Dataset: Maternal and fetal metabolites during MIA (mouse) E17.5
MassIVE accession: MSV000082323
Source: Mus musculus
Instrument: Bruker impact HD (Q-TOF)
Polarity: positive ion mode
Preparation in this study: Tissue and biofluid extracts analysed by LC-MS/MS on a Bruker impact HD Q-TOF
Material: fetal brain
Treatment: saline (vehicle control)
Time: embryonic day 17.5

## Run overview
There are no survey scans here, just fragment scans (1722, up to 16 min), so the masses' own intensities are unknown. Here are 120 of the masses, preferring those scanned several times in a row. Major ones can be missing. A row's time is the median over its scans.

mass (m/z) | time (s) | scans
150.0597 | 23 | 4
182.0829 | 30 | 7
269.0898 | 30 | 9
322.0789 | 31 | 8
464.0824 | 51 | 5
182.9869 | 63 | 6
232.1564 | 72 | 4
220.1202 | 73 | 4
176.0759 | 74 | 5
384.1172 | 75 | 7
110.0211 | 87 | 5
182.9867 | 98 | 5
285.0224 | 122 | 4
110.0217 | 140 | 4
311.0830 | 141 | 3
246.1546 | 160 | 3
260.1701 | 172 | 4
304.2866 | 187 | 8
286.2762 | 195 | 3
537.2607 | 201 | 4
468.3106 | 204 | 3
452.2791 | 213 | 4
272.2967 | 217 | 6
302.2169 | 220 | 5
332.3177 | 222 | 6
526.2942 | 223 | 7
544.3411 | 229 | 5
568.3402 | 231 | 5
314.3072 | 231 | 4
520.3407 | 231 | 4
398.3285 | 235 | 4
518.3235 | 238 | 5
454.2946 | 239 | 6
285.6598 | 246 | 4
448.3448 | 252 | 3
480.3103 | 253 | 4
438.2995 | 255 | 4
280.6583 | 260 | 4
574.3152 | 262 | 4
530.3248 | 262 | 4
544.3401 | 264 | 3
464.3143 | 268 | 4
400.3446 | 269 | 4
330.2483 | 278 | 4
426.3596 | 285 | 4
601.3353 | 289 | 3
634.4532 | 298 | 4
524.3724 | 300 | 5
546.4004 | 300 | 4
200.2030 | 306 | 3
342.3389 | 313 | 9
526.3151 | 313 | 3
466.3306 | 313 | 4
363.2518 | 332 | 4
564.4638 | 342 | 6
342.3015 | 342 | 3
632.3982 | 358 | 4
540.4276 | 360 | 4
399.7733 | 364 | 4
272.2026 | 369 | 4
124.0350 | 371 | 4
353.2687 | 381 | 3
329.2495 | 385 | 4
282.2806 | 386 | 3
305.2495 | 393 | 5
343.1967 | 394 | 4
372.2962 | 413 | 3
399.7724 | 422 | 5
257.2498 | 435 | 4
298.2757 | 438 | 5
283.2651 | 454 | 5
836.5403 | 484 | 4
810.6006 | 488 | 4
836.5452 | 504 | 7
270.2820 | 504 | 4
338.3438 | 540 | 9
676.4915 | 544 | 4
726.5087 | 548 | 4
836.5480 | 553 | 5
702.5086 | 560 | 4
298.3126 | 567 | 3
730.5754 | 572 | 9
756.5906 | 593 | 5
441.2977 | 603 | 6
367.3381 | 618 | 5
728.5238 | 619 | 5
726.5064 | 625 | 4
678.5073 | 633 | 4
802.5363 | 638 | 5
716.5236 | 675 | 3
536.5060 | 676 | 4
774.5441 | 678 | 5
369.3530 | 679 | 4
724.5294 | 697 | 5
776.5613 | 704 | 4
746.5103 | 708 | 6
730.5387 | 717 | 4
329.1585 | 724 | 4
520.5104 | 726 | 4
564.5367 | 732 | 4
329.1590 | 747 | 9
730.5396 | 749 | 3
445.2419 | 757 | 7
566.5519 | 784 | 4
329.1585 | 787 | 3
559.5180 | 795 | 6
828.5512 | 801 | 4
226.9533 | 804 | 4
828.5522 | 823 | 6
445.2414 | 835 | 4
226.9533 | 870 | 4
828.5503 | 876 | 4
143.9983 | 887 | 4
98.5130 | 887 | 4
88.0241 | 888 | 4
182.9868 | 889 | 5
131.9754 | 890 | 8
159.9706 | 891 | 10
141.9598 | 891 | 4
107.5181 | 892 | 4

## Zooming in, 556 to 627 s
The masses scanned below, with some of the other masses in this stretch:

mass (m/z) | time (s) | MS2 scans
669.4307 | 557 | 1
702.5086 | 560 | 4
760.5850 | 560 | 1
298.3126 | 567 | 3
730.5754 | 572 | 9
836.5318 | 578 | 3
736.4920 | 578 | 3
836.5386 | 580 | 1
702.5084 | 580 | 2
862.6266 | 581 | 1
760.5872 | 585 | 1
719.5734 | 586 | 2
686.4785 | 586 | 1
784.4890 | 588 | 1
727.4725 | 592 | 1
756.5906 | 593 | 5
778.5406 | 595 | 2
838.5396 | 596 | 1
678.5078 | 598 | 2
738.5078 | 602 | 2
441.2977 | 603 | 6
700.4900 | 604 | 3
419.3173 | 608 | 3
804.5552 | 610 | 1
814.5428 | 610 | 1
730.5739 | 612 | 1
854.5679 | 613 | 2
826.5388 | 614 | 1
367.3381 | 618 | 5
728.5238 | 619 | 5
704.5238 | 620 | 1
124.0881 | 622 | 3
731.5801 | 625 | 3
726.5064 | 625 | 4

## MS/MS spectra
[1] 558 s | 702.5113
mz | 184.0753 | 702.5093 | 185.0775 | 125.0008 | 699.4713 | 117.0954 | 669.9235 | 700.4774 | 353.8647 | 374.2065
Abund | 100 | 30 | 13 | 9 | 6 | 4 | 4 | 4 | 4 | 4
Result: phosphatidylcholine; PC 30:2; C38H72NO8P; [M+H]+.
Assigned peaks: 125.0008 C2H6O4P+ | 184.0753 C5H15NO4P+ | 702.5093 precursor

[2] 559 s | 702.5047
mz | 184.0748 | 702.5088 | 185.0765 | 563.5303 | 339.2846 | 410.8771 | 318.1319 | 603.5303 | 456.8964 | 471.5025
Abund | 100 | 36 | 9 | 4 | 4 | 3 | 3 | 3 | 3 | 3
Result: Probably PC 30:2, C38H72NO8P, as [M+H]+. Estimated probability 0.75.
Assigned peaks: 184.0748 C5H15NO4P+ | 702.5088 precursor

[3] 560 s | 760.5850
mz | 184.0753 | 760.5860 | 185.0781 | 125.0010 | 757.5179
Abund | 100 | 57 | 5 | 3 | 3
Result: Likely formula C42H82NO8P ([M+H]+, ion C42H83NO8P+). Estimated probability 0.98. Likely class: Glycerophospholipids.
Assigned peaks: 184.0753 C5H15NO4P+ | 760.5860 precursor

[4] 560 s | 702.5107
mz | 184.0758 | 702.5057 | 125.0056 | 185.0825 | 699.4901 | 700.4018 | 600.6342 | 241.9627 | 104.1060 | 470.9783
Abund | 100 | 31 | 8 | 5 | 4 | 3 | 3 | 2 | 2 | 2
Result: Lipid: PC 30:2 (C38H72NO8P, [M+H]+).
Assigned peaks: 185.0825 C9H13O4+ | 702.5057 precursor

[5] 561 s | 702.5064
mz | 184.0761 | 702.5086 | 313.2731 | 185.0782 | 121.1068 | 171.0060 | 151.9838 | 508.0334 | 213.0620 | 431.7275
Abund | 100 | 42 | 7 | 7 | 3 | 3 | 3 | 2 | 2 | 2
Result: phosphatidylcholine; PC 30:2; C38H72NO8P; [M+H]+.

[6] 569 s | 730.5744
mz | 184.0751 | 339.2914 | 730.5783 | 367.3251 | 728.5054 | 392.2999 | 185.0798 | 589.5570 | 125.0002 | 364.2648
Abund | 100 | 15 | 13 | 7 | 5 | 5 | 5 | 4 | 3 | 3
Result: Composition C41H81NO7P+; not identified further. Estimated probability 0.91. Likely class: Glycerophospholipids.
Assigned peaks: 184.0751 C5H15NO4P+ | 339.2914 C21H39O3+ | 367.3251 C23H43O3+ | 392.2999 C27H38NO+ | 730.5783 precursor

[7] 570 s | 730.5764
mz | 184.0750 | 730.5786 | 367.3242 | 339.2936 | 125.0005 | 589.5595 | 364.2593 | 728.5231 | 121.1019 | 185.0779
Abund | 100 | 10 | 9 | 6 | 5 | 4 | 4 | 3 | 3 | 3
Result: Composition C41H81NO7P+; not identified further. Estimated probability 0.91. Likely class: Glycerophospholipids.
Assigned peaks: 125.0005 C2H6O4P+ | 184.0750 C5H15NO4P+ | 339.2936 C21H39O3+ | 367.3242 C23H43O3+ | 589.5595 C39H73O3+ | 730.5786 precursor

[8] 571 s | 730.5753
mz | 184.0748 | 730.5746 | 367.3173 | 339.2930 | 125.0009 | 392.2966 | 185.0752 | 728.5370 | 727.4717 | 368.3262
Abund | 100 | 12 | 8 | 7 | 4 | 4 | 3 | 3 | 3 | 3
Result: Composition C41H81NO7P+; not identified further. Estimated probability 0.91. Likely class: Glycerophospholipids.
Assigned peaks: 184.0748 C5H15NO4P+ | 339.2930 C21H39O3+ | 730.5746 precursor

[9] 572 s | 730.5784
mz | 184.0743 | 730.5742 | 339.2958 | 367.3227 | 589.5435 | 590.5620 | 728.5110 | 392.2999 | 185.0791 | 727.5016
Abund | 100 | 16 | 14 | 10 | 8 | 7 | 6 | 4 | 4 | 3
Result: Composition C41H81NO7P+; not identified further. Estimated probability 0.91. Likely class: Glycerophospholipids.
Assigned peaks: 184.0743 C5H15NO4P+ | 367.3227 C23H43O3+ | 392.2999 C27H38NO+ | 730.5742 precursor

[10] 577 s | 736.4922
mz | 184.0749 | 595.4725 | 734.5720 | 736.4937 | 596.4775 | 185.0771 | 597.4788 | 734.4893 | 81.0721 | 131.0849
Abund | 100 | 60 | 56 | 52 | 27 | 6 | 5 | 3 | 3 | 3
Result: Composition C41H71NO8P+; not identified further. Estimated probability 1.00. Likely class: Glycerophospholipids.
Assigned peaks: 184.0749 C5H15NO4P+ | 736.4937 precursor

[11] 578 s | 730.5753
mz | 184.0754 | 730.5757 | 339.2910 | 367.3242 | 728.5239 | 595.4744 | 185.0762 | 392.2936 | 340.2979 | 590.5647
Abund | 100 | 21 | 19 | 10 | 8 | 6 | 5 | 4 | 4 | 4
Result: Composition C41H81NO7P+; not identified further. Estimated probability 0.91. Likely class: Glycerophospholipids.
Assigned peaks: 339.2910 C21H39O3+ | 367.3242 C23H43O3+ | 392.2936 C20H43NO4P+ | 595.4744 C32H68O7P+ | 730.5757 precursor

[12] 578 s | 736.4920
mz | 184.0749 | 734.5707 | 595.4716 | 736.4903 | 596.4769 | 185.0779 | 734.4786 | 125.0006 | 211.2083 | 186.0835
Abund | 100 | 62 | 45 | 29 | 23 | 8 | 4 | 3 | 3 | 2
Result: Composition C41H71NO8P+; not identified further. Estimated probability 1.00. Likely class: Glycerophospholipids.
Assigned peaks: 184.0749 C5H15NO4P+ | 736.4903 precursor

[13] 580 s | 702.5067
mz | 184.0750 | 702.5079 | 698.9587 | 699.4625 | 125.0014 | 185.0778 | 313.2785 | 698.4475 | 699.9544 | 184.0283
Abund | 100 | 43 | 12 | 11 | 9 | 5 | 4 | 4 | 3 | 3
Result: Level 3: PC 30:2 | C38H72NO8P | [M+H]+.
Assigned peaks: 125.0014 C2H6O4P+ | 184.0750 C5H15NO4P+ | 313.2785 C19H37O3+ | 702.5079 precursor

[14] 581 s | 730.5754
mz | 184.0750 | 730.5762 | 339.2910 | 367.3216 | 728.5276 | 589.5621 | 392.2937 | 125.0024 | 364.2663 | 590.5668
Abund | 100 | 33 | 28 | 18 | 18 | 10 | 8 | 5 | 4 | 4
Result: Composition C41H81NO7P+; not identified further. Estimated probability 0.91. Likely class: Glycerophospholipids.
Assigned peaks: 125.0024 C2H6O4P+ | 184.0750 C5H15NO4P+ | 339.2910 C21H39O3+ | 367.3216 C23H43O3+ | 392.2937 C20H43NO4P+ | 589.5621 C39H73O3+ | 730.5762 precursor

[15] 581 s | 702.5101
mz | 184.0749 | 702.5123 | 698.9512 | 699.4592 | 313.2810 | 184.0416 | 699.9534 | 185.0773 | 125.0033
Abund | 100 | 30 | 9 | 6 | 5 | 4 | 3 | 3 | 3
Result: Level 3: PC 30:2 | C38H72NO8P | [M+H]+.
Assigned peaks: 184.0749 C5H15NO4P+ | 702.5123 precursor

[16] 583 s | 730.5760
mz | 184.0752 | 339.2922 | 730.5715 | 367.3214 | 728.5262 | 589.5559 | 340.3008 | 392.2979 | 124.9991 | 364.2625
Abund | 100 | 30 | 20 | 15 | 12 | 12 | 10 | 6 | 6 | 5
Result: Composition C41H81NO7P+; not identified further. Estimated probability 0.91. Likely class: Glycerophospholipids.
Assigned peaks: 184.0752 C5H15NO4P+ | 339.2922 C21H39O3+ | 340.3008 C24H38N+ | 364.2625 C18H39NO4P+ | 367.3214 C23H43O3+

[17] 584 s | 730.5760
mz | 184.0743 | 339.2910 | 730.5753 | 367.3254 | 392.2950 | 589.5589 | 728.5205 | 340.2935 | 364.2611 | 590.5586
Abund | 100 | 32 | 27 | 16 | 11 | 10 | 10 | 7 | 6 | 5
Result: Composition C41H81NO7P+; not identified further. Estimated probability 0.91. Likely class: Glycerophospholipids.
Assigned peaks: 184.0743 C5H15NO4P+ | 339.2910 C21H39O3+ | 364.2611 C18H39NO4P+ | 367.3254 C23H43O3+ | 589.5589 C39H73O3+ | 590.5586 C38H72NO3+ | 730.5753 precursor

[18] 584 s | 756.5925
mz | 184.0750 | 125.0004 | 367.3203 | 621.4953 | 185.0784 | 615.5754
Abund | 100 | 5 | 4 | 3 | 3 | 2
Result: Composition C43H83NO7P+; not identified further. Estimated probability 0.99. Likely class: Glycerophospholipids.
Assigned peaks: 125.0004 C2H6O4P+ | 184.0750 C5H15NO4P+ | 367.3203 C23H43O3+

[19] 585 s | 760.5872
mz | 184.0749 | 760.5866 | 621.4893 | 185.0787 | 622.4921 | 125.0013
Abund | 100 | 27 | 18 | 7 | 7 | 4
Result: Level 3: PC 34:1 | C42H82NO8P | [M+H]+.
Assigned peaks: 125.0013 C2H6O4P+ | 184.0749 C5H15NO4P+ | 621.4893 C34H70O7P+ | 760.5866 precursor

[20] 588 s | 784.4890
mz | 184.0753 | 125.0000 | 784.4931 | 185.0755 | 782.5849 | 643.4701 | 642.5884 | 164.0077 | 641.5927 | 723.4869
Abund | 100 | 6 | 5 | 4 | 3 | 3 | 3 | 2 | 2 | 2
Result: Tentative composition C43H72NNaO8P+. Estimated probability 0.68. Likely class: Glycerophospholipids.

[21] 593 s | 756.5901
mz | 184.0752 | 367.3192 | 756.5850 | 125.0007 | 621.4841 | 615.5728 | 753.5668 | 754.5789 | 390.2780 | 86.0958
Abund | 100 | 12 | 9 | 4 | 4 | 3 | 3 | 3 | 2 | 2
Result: Tentative composition C43H83NO7P+. Estimated probability 0.81. Likely class: Glycerophospholipids.
Assigned peaks: 184.0752 C5H15NO4P+

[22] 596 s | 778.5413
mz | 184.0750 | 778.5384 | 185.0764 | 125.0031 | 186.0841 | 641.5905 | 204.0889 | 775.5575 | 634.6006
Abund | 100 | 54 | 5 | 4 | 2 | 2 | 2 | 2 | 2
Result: Lipid: PC 36:6 (C44H76NO8P, [M+H]+). Sum composition; the individual chains are not resolved.
Assigned peaks: 184.0750 C5H15NO4P+ | 778.5384 precursor

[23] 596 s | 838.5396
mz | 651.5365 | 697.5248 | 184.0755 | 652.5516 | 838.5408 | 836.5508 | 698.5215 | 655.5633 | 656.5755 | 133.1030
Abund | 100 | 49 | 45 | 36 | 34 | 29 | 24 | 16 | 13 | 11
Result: Tentative composition C49H77NO8P+. Estimated probability 0.58.
Assigned peaks: 133.1030 C10H13+ | 697.5248 C47H69O4+ | 838.5408 precursor

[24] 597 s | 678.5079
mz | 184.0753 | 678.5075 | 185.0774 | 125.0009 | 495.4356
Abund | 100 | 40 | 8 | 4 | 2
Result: Level 3: PC 28:0 | C36H72NO8P | [M+H]+.
Assigned peaks: 184.0753 C5H15NO4P+ | 678.5075 precursor

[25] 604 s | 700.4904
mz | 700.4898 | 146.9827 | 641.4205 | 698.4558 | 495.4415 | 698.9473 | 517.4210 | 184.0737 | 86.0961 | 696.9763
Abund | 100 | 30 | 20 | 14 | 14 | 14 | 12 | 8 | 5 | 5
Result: [M+Na]+ of PC 28:0, C36H72NO8P. Estimated probability 0.94.
Assigned peaks: 86.0961 C5H12N+ | 146.9827 C2H5NaO4P+ | 641.4205 C33H63NaO8P+ loss of C3H9N | 700.4898 precursor

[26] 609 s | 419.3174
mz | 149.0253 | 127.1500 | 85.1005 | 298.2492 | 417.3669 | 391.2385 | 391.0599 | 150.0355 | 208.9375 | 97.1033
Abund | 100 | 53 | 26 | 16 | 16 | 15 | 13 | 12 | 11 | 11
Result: Composition C26H43O4+; not identified further. Estimated probability 0.97. Likely class: Benzene and substituted derivatives.
Assigned peaks: 85.1005 C6H13+ | 97.1033 C7H13+ | 127.1500 C9H19+ | 149.0253 C8H5O3+
Chance of each structure for C26H42O4 [M+H]+: Diisononyl phthalate, CC(C)CCCCCCOC(=O)c1ccccc1C(=O)OCCCCCCC(C)C (11%) | bis(4,6-dimethylheptyl) benzene-1,2-dicarboxylate, CC(C)CC(C)CCCOC(=O)c1ccccc1C(=O)OCCCC(C)CC(C)C (4%) | Octyl decyl phthalate, CCCCCCCCCCOC(=O)c1ccccc1C(=O)OCCCCCCCC (3%) | other (82%)

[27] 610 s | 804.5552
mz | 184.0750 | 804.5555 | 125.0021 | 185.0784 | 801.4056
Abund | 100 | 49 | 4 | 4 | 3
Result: [M+H]+ of PC 38:7, C46H78NO8P (rule-based lipid annotation).
Assigned peaks: 125.0021 C2H6O4P+ | 184.0750 C5H15NO4P+ | 804.5555 precursor

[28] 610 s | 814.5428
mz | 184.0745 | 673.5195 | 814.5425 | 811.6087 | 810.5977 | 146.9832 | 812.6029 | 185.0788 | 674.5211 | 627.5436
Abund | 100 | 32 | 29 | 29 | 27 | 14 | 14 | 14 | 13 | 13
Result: Tentative composition C47H77NO8P+. Estimated probability 0.58.
Assigned peaks: 184.0745 C5H15NO4P+ | 627.5436 C41H71O4+ | 814.5425 precursor

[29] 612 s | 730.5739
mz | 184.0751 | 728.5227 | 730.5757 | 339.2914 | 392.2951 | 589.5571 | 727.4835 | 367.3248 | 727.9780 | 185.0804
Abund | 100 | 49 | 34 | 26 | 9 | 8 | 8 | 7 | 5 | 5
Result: Composition C41H81NO7P+; not identified further. Estimated probability 1.00. Likely class: Glycerophospholipids.
Assigned peaks: 184.0751 C5H15NO4P+ | 339.2914 C21H39O3+ | 367.3248 C23H43O3+ | 589.5571 C39H73O3+ | 730.5757 precursor

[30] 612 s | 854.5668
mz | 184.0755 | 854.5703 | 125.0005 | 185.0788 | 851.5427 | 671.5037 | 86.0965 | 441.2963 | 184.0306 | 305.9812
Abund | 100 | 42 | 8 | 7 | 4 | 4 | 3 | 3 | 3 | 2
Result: [M+H]+ of PC 42:10, C50H80NO8P. Estimated probability 0.94.
Assigned peaks: 125.0005 C2H6O4P+ | 854.5703 precursor

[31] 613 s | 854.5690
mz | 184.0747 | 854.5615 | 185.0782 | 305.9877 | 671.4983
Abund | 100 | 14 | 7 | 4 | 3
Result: PC 42:10, C50H80NO8P, [M+H]+; phosphatidylcholine by its class-specific fragments.
Assigned peaks: 184.0747 C5H15NO4P+

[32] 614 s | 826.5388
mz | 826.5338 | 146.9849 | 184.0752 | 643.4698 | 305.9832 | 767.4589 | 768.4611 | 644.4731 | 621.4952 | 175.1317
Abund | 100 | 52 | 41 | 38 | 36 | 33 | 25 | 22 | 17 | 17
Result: Appears at about the same time as scan 27, and the two masses fit one molecule, C46H78NO8P, as [M+H]+ there and [M+Na]+ here. [M+Na]+ of PC 38:7, C46H78NO8P. This ion alone may not settle the call. Estimated probability 0.92.
Assigned peaks: 146.9849 C4H4O4P+ | 768.4611 C42H68NNaO8P+ loss of C4H10 | 826.5338 precursor

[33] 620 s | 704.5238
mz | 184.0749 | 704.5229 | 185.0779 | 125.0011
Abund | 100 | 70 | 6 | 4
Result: Likely formula C38H74NO8P ([M+H]+, ion C38H75NO8P+). Estimated probability 0.96. Likely class: Glycerophospholipids.
Assigned peaks: 125.0011 C2H6O4P+ | 184.0749 C5H15NO4P+ | 704.5229 precursor

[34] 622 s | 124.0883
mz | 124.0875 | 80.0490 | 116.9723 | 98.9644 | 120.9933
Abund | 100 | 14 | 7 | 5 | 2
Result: Likely formula C6H9N3 ([M+H]+, ion C6H10N3+). A better scan would help confirm this. Estimated probability 0.78.
Assigned peaks: 80.0490 C5H6N+ loss of CH4N2 | 124.0875 precursor
Chance of each structure for C6H9N3 [M+H]+: benzene-1,3,5-triamine, Nc1cc(N)cc(N)c1 (20%) | benzene-1,2,4-triamine, Nc1ccc(N)c(N)c1 (4%) | other (76%)

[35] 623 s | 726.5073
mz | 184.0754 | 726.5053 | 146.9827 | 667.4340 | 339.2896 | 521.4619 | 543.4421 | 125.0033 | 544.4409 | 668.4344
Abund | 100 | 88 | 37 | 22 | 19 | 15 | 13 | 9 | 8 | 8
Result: Elutes with scan 33, and the two masses fit one molecule, C38H74NO8P, as [M+H]+ there and [M+Na]+ here. So this ion is probably C38H74NNaO8P+.
Assigned peaks: 146.9827 C2H5NaO4P+ | 544.4409 C32H59NNaO4+ | 667.4340 C35H65NaO8P+ loss of C3H9N | 726.5053 precursor

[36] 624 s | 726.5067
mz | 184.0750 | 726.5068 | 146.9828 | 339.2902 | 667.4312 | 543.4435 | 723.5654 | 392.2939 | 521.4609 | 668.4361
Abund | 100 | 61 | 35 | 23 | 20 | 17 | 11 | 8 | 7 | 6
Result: Comes out with scan 33, and together they fit one molecule, C38H74NO8P, as [M+H]+ there and [M+Na]+ here. That would make the ion C38H74NNaO8P+.
Assigned peaks: 146.9828 C2H5NaO4P+ | 667.4312 C35H65NaO8P+ loss of C3H9N | 726.5068 precursor

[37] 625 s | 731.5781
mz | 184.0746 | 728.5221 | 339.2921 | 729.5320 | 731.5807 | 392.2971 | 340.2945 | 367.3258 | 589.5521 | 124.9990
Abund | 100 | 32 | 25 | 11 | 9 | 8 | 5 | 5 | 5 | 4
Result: Tentative composition C41H81NO7P+.

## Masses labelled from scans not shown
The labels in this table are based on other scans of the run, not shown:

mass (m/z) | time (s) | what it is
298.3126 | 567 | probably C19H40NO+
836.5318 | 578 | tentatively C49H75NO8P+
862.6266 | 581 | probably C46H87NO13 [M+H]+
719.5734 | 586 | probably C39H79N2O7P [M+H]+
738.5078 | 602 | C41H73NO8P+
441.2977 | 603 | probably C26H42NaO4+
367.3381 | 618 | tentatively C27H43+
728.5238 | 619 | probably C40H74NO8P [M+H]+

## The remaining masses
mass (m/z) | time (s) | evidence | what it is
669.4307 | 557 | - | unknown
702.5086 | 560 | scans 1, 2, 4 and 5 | PC 30:2, C38H72NO8P [M+H]+
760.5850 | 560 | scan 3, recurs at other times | probably C42H82NO8P [M+H]+ (perhaps background, or a peak's tail)
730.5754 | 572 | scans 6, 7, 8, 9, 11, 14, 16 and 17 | C41H81NO7P+
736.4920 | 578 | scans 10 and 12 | C41H71NO8P+
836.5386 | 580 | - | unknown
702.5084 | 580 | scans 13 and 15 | PC 30:2, C38H72NO8P [M+H]+
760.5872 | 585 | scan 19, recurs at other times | PC 34:1, C42H82NO8P [M+H]+ (perhaps background, or a peak's tail)
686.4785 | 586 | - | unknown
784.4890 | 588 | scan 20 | tentatively C43H72NNaO8P+
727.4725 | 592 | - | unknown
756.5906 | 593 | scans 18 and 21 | C43H83NO7P+
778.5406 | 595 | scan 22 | PC 36:6, C44H76NO8P [M+H]+
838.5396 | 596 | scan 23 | tentatively C49H77NO8P+
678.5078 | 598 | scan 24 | PC 28:0, C36H72NO8P [M+H]+
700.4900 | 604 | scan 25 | PC 28:0, C36H72NO8P [M+Na]+
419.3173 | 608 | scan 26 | C26H43O4+
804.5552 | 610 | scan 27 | PC 38:7, C46H78NO8P [M+H]+
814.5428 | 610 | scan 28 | tentatively C47H77NO8P+
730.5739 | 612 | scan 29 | C41H81NO7P+
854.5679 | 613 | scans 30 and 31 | PC 42:10, C50H80NO8P [M+H]+
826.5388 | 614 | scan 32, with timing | probably [M+Na]+ of the molecule that gives 804.5552 (PC 38:7)
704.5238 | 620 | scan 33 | probably C38H74NO8P [M+H]+
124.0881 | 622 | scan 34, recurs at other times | probably C6H9N3 [M+H]+ (perhaps background, or a peak's tail)
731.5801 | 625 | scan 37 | perhaps an isotope peak of C41H81NO7P+
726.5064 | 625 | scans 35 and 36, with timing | probably [M+Na]+ of the molecule that gives 704.5238 (C38H74NO8P)

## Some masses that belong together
- At 610 s, 2 masses probably come from one molecule, PC 38:7 (C46H78NO8P): 804.5552 [M+H]+ and 826.5388 [M+Na]+.
- At 620 s, 2 masses probably come from one molecule, C38H74NO8P: 704.5238 [M+H]+ and 726.5064 [M+Na]+.